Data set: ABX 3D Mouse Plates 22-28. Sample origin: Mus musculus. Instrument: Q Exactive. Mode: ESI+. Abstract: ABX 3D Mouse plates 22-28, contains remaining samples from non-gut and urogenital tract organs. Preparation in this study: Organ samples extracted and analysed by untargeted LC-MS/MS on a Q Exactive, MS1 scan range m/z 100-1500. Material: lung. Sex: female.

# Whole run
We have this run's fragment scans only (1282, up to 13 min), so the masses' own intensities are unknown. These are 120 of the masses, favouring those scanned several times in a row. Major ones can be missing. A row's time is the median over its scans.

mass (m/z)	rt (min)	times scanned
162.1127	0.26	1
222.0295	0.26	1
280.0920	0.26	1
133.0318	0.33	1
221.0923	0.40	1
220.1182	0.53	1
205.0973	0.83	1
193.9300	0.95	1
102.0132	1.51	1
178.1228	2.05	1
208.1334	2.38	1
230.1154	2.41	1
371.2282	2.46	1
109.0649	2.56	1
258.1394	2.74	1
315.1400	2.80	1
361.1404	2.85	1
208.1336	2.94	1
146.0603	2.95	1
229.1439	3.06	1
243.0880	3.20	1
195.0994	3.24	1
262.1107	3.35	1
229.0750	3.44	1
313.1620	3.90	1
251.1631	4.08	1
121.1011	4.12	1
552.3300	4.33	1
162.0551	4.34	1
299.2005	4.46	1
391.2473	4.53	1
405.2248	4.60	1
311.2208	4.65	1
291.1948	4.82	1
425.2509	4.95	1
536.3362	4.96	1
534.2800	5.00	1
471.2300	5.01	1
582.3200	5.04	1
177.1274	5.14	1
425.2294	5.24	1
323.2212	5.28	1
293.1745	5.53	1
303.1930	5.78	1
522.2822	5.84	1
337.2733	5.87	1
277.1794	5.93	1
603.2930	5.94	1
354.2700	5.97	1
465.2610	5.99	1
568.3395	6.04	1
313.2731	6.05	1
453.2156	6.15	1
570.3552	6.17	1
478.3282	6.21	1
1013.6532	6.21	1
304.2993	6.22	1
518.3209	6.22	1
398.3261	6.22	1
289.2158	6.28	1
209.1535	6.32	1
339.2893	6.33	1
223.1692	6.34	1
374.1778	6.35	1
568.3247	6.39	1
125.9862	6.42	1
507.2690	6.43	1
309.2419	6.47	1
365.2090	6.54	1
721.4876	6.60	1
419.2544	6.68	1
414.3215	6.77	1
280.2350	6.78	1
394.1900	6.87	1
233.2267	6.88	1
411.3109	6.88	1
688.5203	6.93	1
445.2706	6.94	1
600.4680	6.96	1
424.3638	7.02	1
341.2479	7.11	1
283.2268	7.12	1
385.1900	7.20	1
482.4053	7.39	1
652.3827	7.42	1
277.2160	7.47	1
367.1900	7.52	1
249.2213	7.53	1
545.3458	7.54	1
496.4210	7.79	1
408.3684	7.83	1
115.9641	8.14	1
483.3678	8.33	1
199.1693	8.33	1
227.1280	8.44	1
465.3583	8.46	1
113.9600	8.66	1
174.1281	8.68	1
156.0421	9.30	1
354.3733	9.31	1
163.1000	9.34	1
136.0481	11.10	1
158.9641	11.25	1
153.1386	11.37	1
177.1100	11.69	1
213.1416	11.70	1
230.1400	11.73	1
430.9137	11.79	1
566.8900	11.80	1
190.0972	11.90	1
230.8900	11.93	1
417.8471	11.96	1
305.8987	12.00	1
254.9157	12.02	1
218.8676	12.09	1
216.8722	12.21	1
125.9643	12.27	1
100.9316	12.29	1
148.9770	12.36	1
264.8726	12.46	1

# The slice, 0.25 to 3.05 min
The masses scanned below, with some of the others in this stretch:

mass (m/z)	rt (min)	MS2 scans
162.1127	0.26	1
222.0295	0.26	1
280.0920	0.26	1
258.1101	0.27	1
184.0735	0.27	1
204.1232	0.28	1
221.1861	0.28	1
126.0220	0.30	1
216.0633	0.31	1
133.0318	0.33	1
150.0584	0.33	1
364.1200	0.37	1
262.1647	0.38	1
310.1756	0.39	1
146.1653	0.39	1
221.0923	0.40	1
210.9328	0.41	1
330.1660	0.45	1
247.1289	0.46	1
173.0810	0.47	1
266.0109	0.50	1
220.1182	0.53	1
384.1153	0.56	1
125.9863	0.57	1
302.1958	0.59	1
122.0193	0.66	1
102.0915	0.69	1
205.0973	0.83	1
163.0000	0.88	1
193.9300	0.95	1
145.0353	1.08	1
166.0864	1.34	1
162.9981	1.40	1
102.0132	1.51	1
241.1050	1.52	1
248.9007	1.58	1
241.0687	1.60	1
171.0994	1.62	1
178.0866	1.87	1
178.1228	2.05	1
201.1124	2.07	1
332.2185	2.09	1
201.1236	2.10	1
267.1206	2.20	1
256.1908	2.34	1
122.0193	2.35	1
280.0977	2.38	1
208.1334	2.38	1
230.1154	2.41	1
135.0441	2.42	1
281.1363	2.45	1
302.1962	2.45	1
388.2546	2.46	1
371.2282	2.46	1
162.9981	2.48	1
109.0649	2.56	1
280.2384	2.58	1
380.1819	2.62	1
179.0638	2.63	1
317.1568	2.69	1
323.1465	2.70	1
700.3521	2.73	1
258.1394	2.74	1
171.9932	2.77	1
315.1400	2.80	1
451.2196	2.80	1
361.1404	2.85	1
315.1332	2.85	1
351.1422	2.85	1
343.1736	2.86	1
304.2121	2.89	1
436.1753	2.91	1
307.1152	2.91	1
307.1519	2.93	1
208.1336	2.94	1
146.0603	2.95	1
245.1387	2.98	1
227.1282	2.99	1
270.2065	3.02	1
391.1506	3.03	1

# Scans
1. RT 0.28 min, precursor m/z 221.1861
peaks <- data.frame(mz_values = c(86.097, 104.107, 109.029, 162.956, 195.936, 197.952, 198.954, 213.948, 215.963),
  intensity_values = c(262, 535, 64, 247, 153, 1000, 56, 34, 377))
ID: Fragments with one fitting formula: 104.107 C5H14NO+, 86.097 C5H12N+.

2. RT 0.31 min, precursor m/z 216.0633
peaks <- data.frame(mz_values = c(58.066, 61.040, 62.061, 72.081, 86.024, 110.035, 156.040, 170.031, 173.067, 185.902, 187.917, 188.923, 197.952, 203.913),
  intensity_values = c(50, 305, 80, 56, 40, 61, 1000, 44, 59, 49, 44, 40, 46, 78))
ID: Tentative composition C5H15NO6P+. This ion alone may not settle the call.

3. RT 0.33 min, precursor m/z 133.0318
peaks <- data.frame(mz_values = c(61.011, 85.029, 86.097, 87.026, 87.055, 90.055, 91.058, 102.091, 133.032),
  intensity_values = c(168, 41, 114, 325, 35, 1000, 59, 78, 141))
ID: Losses from the precursor: CH2O2 to 87.026.

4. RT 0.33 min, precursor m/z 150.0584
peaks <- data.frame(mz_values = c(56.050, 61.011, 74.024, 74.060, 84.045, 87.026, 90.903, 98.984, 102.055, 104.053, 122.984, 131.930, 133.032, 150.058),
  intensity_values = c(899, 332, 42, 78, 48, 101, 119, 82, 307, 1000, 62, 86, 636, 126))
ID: Fragments: 133.032 C5H9O2S+, 104.053 C4H10NS+, 61.011 C2H5S+, 56.050 C3H6N+. Putatively Methionine (C5H11NO2S, [M+H]+): CSCCC(N)C(=O)O. Compound class: Organic acids and derivatives / Carboxylic acids and derivatives.

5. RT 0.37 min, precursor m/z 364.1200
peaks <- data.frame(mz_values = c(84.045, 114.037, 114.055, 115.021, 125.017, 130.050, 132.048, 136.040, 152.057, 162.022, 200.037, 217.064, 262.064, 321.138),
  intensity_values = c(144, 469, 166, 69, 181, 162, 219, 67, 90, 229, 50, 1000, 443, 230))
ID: Fragments with one fitting formula: 130.050 C5H8NO3+, 114.055 C5H8NO2+, 84.045 C4H6NO+.

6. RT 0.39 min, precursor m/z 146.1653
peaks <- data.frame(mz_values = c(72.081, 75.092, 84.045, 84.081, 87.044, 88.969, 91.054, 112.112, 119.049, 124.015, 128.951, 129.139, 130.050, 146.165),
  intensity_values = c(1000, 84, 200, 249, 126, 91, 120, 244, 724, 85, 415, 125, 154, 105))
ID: Losses from the precursor: NH3 to 129.139. Fragments: 129.139 C7H17N2+, 75.092 C3H11N2+, 72.081 C4H10N+. [M+H]+ of C7H19N3, probably spermidine, NCCCCNCCCN. Some main peaks are unassigned, so the spectrum may be mixed.

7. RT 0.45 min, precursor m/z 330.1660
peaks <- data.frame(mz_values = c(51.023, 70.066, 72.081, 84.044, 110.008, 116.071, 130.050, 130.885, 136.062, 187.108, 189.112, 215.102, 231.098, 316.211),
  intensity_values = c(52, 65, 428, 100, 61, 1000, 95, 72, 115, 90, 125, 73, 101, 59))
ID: Tentatively Asp-Val-Pro, CC(C)C(NC(=O)C(N)CC(=O)O)C(=O)N1CCCC1C(=O)O or a related isomer (C14H23N3O6, [M+H]+). Likely class: Carboxylic acids and derivatives.

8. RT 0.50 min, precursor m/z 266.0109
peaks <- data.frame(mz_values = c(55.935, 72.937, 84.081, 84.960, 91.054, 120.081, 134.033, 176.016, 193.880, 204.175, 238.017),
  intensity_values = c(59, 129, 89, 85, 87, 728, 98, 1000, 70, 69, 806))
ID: Reads as iron adduct ion (FeC10H12NO4+). This scan alone may not settle the call.

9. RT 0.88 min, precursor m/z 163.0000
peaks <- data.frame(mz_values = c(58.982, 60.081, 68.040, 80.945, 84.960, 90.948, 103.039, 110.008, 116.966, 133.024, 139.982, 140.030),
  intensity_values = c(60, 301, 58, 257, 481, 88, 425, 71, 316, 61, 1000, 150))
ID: Reads as inorganic or metal-containing ion.

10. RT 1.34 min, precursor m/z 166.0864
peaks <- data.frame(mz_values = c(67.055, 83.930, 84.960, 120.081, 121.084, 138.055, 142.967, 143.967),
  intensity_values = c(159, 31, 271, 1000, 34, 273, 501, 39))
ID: Losses from the precursor: C2H4 to 138.055, CH2O2 to 120.081. Tentatively Phenylalanine, NC(Cc1ccccc1)C(=O)O (C9H11NO2, [M+H]+).
Chance of each structure for C9H11NO2 [M+H]+: Phenylalanine, NC(Cc1ccccc1)C(=O)O: 68% | 2-amino-2-cyclohepta-2,4,6-trien-1-ylacetic acid, NC(C(=O)O)C1C=CC=CC=C1: 4% | not listed: 28%

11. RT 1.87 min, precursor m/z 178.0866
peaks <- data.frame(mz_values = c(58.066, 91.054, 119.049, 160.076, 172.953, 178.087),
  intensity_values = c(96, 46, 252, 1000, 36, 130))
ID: Losses from the precursor: H2O to 160.076. Assigned product ions: 160.076 C10H10NO+, 119.049 C8H7O+, 91.054 C7H7+, 58.066 C3H8N+. [M+H]+ of C10H11NO2, probably 5-Hydroxytryptophol, OCCc1c[nH]c2ccc(O)cc12.
Chance of each structure for C10H11NO2 [M+H]+: 5-Hydroxytryptophol, OCCc1c[nH]c2ccc(O)cc12: 74% | not listed: 26%

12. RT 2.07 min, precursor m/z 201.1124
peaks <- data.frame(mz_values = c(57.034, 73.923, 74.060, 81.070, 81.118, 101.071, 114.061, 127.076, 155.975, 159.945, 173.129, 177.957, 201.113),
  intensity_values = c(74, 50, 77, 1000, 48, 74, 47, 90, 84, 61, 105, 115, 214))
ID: Tentative composition C10H17O4+.

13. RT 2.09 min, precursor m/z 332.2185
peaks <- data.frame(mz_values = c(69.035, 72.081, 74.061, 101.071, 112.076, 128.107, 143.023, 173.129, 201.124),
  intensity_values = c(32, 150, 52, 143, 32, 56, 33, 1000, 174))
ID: Ion C15H30N3O5+, likely [M+H]+ of C15H29N3O5; structure open. Likely class: Carboxylic acids and derivatives.
Chance of each structure for C15H29N3O5 [M+H]+: Thr-Val-Leu, CC(C)CC(NC(=O)C(NC(=O)C(N)C(C)O)C(C)C)C(=O)O: 21% | Thr-Val-Ile, CCC(C)C(NC(=O)C(NC(=O)C(N)C(C)O)C(C)C)C(=O)O: 9% | not listed: 70%

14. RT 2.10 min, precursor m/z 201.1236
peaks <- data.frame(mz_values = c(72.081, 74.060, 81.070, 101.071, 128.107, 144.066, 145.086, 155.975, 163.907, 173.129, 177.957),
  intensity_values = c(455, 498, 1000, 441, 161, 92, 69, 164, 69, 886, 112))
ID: Losses from the precursor: CO to 173.129, C5H7NO3 to 72.081. Tentative composition C9H17N2O3+.
Chance of each structure: valylthreonine, CC(C)C(N)C(=O)NC(C(=O)O)C(C)O as [M+H-H2O]+: 8% | 3-[(1R)-1-hydroxyethyl]-6-propan-2-ylpiperazine-2,5-dione, CC(C)C1NC(=O)C(C(C)O)NC1=O as [M+H]+: 4% | not listed: 88%

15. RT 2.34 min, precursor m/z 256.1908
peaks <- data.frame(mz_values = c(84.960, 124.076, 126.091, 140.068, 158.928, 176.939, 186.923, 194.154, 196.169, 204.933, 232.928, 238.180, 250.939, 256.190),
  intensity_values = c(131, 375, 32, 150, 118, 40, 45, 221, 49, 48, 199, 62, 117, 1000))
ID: Losses from the precursor: H2O to 238.180, C2H4O2 to 196.169. Fragments with one fitting formula: 126.091 C7H12NO+, 124.076 C7H10NO+.

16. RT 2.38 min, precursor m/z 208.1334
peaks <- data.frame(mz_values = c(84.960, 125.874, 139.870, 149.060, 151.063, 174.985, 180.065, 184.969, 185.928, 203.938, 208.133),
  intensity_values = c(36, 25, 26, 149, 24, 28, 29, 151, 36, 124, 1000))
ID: Losses from the precursor: C3H9N to 149.060. Tentative composition C12H18NO2+. This scan alone may not settle the call.

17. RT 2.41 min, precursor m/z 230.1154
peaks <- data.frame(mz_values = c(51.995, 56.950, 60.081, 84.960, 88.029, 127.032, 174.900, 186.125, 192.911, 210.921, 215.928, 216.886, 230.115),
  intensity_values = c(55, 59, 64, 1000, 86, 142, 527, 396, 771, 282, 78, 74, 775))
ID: Losses from the precursor: CO2 to 186.125. Tentative composition C12H17NNaO2+. This ion alone may not settle the call. Some main peaks are unassigned, so the spectrum may be mixed.

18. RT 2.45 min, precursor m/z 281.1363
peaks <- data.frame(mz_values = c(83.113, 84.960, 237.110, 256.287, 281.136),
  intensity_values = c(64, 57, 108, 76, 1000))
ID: Tentative composition C13H22NaO5+. This scan alone may not settle the call.

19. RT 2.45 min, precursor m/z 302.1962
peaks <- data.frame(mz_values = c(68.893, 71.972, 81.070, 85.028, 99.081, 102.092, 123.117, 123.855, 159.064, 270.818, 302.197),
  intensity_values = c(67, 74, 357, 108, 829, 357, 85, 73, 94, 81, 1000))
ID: Tentatively CC1(C)CC(OC(=O)CCC(=O)O)CC(C)(C)N1CCO (C15H27NO5, [M+H]+). This scan alone may not settle the call.
Chance of each structure for C15H27NO5 [M+H]+: CC1(C)CC(OC(=O)CCC(=O)O)CC(C)(C)N1CCO: 58% | CC1(C)CC(O)CC(C)(C)N1CCOC(=O)CCC(=O)O: 4% | CCON1C(C)(C)CC(OC(=O)CCC(=O)O)CC1(C)C: 3% | CC(O)N1C(C)(C)CC(OC(=O)CCC(=O)O)CC1(C)C: 3% | not listed: 32%

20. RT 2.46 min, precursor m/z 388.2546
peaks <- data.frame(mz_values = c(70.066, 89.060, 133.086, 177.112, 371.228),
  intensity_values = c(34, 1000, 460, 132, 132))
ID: Fragments: 133.086 C6H13O3+, 89.060 C4H9O2+. Best structure, with high confidence: Octaethylene glycol, OCCOCCOCCOCCOCCOCCOCCOCCO (C16H34O9, [M+NH4]+). Likely class: Organooxygen compounds.
Chance of each structure for C16H34O9 [M+NH4]+: Octaethylene glycol, OCCOCCOCCOCCOCCOCCOCCOCCO: 92% | not listed: 8%

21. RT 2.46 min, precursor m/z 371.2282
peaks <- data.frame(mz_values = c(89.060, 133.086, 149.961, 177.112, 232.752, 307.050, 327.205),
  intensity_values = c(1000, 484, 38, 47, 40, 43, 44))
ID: Appears at about the same time as scan 20, and together they fit one molecule, C16H34O9, as [M+NH4]+ there and [M+H]+ here. Tentatively Octaethylene glycol, OCCOCCOCCOCCOCCOCCOCCOCCO (C16H34O9, [M+H]+). Likely class: Organooxygen compounds.
Chance of each structure for C16H34O9 [M+H]+: Octaethylene glycol, OCCOCCOCCOCCOCCOCCOCCOCCO: 53% | not listed: 47%

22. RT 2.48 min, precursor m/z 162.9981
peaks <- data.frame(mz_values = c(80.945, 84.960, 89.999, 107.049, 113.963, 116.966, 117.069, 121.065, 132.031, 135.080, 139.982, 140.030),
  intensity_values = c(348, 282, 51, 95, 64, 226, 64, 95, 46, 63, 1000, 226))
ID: Reads as inorganic or metal-containing ion.

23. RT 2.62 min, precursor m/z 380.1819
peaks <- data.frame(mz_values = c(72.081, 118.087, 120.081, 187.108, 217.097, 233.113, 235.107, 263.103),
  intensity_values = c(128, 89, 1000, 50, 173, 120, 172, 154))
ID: [M+H]+ of C18H25N3O6; probably Phe-Asp-Val, CC(C)C(NC(=O)C(CC(=O)O)NC(=O)C(N)Cc1ccccc1)C(=O)O or a near isomer. Likely class: Carboxylic acids and derivatives.

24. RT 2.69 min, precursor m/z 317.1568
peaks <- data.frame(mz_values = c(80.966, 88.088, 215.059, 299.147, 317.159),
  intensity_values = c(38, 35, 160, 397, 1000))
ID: Losses from the precursor: H2O to 299.147. Tentative composition C13H26NaO7+.

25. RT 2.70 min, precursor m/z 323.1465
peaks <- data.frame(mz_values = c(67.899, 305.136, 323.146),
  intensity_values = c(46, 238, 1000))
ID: Losses from the precursor: H2O to 305.136. Tentative composition C15H24NaO6+. This ion alone may not settle the call.

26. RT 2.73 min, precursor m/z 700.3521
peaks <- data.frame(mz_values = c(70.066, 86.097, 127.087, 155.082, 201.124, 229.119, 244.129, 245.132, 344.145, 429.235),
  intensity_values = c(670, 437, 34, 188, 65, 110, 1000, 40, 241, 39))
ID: Fragments: 244.129 C10H18N3O4+, 70.066 C4H8N+. Ion C30H50N7O12+, likely [M+H]+ of C30H49N7O12; structure open.

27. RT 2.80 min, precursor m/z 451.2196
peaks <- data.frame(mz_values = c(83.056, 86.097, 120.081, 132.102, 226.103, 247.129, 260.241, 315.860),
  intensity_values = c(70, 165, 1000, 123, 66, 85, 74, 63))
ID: Ion C21H31N4O7+, likely [M+H]+ of C21H30N4O7; structure open. Likely class: Polypeptides. This scan alone may not settle the call.
Chance of each structure for C21H30N4O7 [M+H]+: CCC(C)C(NC(=O)C(CC(=O)O)NC(=O)CNC(=O)C(N)Cc1ccccc1)C(=O)O (in silico): 9% | CC(C)CC(NC(=O)C(CC(=O)O)NC(=O)CNC(=O)C(N)Cc1ccccc1)C(=O)O (in silico): 3% | not listed: 88%

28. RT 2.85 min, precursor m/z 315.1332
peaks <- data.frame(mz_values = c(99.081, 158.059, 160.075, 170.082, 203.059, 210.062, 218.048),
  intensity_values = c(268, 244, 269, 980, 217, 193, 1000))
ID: Fragments with one fitting formula: 170.082 C8H12NO3+, 160.075 C10H10NO+, 99.081 C6H11O+. Candidate ion formulas, none certain: C17H19N2O4+ 0.44.

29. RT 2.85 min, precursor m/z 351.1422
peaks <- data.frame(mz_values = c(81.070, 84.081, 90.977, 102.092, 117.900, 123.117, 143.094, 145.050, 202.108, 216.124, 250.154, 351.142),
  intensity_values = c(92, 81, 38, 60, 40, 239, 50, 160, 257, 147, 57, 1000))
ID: Fragments with one fitting formula: 145.050 C6H9O4+, 123.117 C9H15+, 102.092 C5H12NO+, 84.081 C5H10N+, 81.070 C6H9+.

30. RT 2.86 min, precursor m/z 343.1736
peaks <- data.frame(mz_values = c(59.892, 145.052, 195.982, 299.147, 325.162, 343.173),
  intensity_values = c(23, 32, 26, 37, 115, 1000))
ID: Losses from the precursor: H2O to 325.162. Candidate ion formulas, none certain: C15H28NaO7+ 0.20.

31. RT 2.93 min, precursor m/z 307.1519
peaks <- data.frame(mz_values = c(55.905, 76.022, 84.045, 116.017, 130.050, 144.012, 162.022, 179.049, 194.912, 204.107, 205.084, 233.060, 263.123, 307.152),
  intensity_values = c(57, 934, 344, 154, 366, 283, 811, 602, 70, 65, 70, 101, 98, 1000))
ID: Tentative composition C15H24NaO5+. This scan alone may not settle the call. Some main peaks are unassigned, so the spectrum may be mixed.

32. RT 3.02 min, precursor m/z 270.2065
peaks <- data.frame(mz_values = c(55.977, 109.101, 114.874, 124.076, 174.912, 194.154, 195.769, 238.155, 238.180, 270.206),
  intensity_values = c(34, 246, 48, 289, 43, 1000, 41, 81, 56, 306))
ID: Fragments: 194.154 C12H20NO+, 124.076 C7H10NO+. Tentative composition C15H28NO3+.

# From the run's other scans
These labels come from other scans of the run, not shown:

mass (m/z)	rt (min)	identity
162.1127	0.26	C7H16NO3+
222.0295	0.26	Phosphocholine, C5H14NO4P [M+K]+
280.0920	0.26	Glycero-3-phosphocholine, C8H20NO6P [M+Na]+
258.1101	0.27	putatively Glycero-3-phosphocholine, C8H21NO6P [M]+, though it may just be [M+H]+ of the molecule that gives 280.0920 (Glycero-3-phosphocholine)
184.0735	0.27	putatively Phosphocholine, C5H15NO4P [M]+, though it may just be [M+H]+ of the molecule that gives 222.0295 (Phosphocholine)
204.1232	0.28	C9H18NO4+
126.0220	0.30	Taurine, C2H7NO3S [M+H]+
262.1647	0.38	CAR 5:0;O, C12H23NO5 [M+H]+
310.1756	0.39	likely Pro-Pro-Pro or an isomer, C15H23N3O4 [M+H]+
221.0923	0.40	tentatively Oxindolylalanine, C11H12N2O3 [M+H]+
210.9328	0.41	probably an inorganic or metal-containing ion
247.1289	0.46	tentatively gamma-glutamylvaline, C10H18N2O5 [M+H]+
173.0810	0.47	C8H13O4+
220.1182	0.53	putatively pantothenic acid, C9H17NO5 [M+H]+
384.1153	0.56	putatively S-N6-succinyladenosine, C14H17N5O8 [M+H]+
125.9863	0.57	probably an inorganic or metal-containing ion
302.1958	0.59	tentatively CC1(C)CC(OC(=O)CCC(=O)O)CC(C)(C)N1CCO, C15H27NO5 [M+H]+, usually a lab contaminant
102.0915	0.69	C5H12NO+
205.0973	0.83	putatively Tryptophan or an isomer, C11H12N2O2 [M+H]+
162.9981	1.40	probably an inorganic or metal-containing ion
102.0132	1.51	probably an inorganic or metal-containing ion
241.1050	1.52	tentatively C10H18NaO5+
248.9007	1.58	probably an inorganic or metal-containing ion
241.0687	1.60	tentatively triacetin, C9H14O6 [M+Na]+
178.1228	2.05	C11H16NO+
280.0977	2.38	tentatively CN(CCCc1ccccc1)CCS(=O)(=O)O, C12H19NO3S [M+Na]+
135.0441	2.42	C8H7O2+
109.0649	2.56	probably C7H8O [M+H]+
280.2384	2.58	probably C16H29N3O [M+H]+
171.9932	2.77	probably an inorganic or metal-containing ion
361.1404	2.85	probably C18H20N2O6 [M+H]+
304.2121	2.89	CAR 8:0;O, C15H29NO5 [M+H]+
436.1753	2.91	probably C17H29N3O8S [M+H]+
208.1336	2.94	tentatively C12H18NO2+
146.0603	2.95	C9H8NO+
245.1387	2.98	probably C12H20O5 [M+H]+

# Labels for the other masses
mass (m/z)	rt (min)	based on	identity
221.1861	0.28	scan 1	unlabelled
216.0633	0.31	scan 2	tentatively C5H15NO6P+
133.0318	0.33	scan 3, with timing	probably [M+H-NH3]+ of the molecule that gives 150.0584 (putatively Methionine)
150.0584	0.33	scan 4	putatively Methionine, C5H11NO2S [M+H]+
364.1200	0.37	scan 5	unlabelled
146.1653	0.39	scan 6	likely spermidine, C7H19N3 [M+H]+ (the spectrum may be mixed)
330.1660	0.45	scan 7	tentatively Asp-Val-Pro or an isomer, C14H23N3O6 [M+H]+
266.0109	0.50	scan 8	probably an iron adduct ion
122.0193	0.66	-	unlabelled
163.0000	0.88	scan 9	probably an inorganic or metal-containing ion
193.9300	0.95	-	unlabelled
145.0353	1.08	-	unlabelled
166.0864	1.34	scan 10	tentatively Phenylalanine, C9H11NO2 [M+H]+
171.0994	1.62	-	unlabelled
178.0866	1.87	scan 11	likely 5-Hydroxytryptophol, C10H11NO2 [M+H]+
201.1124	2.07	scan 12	tentatively C10H17O4+
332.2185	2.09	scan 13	probably C15H29N3O5 [M+H]+
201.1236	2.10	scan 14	tentatively C9H17N2O3+
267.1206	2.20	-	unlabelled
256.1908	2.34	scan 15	unlabelled
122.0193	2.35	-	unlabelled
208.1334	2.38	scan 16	tentatively C12H18NO2+
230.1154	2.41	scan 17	tentatively C12H17NNaO2+ (the spectrum may be mixed)
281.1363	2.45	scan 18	tentatively C13H22NaO5+
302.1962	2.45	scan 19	tentatively CC1(C)CC(OC(=O)CCC(=O)O)CC(C)(C)N1CCO, C15H27NO5 [M+H]+, usually a lab contaminant
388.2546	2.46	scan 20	Octaethylene glycol, C16H34O9 [M+NH4]+, usually a lab contaminant
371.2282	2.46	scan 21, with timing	probably [M+H]+ of the molecule that gives 388.2546 (Octaethylene glycol), usually a lab contaminant
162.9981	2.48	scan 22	probably an inorganic or metal-containing ion
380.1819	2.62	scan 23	likely Phe-Asp-Val or an isomer, C18H25N3O6 [M+H]+
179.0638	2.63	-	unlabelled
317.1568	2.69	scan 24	tentatively C13H26NaO7+
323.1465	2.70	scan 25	tentatively C15H24NaO6+
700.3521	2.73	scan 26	probably C30H49N7O12 [M+H]+
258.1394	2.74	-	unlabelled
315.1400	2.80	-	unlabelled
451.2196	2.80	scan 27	probably C21H30N4O7 [M+H]+
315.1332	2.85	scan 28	unlabelled
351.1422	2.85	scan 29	unlabelled
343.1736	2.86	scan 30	unlabelled
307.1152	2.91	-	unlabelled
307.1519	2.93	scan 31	tentatively C15H24NaO5+ (the spectrum may be mixed)
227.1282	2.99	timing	probably [M+H-H2O]+ of the molecule that gives 245.1387 (C12H20O5)
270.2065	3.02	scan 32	tentatively C15H28NO3+
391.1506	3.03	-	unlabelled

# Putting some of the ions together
- At 0.33 min, 2 masses probably come from one molecule, putatively Methionine (C5H11NO2S): 150.0584 [M+H]+ and 133.0318 [M+H-NH3]+.
- At 2.46 min, 2 masses probably come from one molecule, Octaethylene glycol (C16H34O9), usually a lab contaminant: 388.2546 [M+NH4]+ and 371.2282 [M+H]+.
- At 2.98 min, 2 masses probably come from one molecule, C12H20O5: 245.1387 [M+H]+ and 227.1282 [M+H-H2O]+.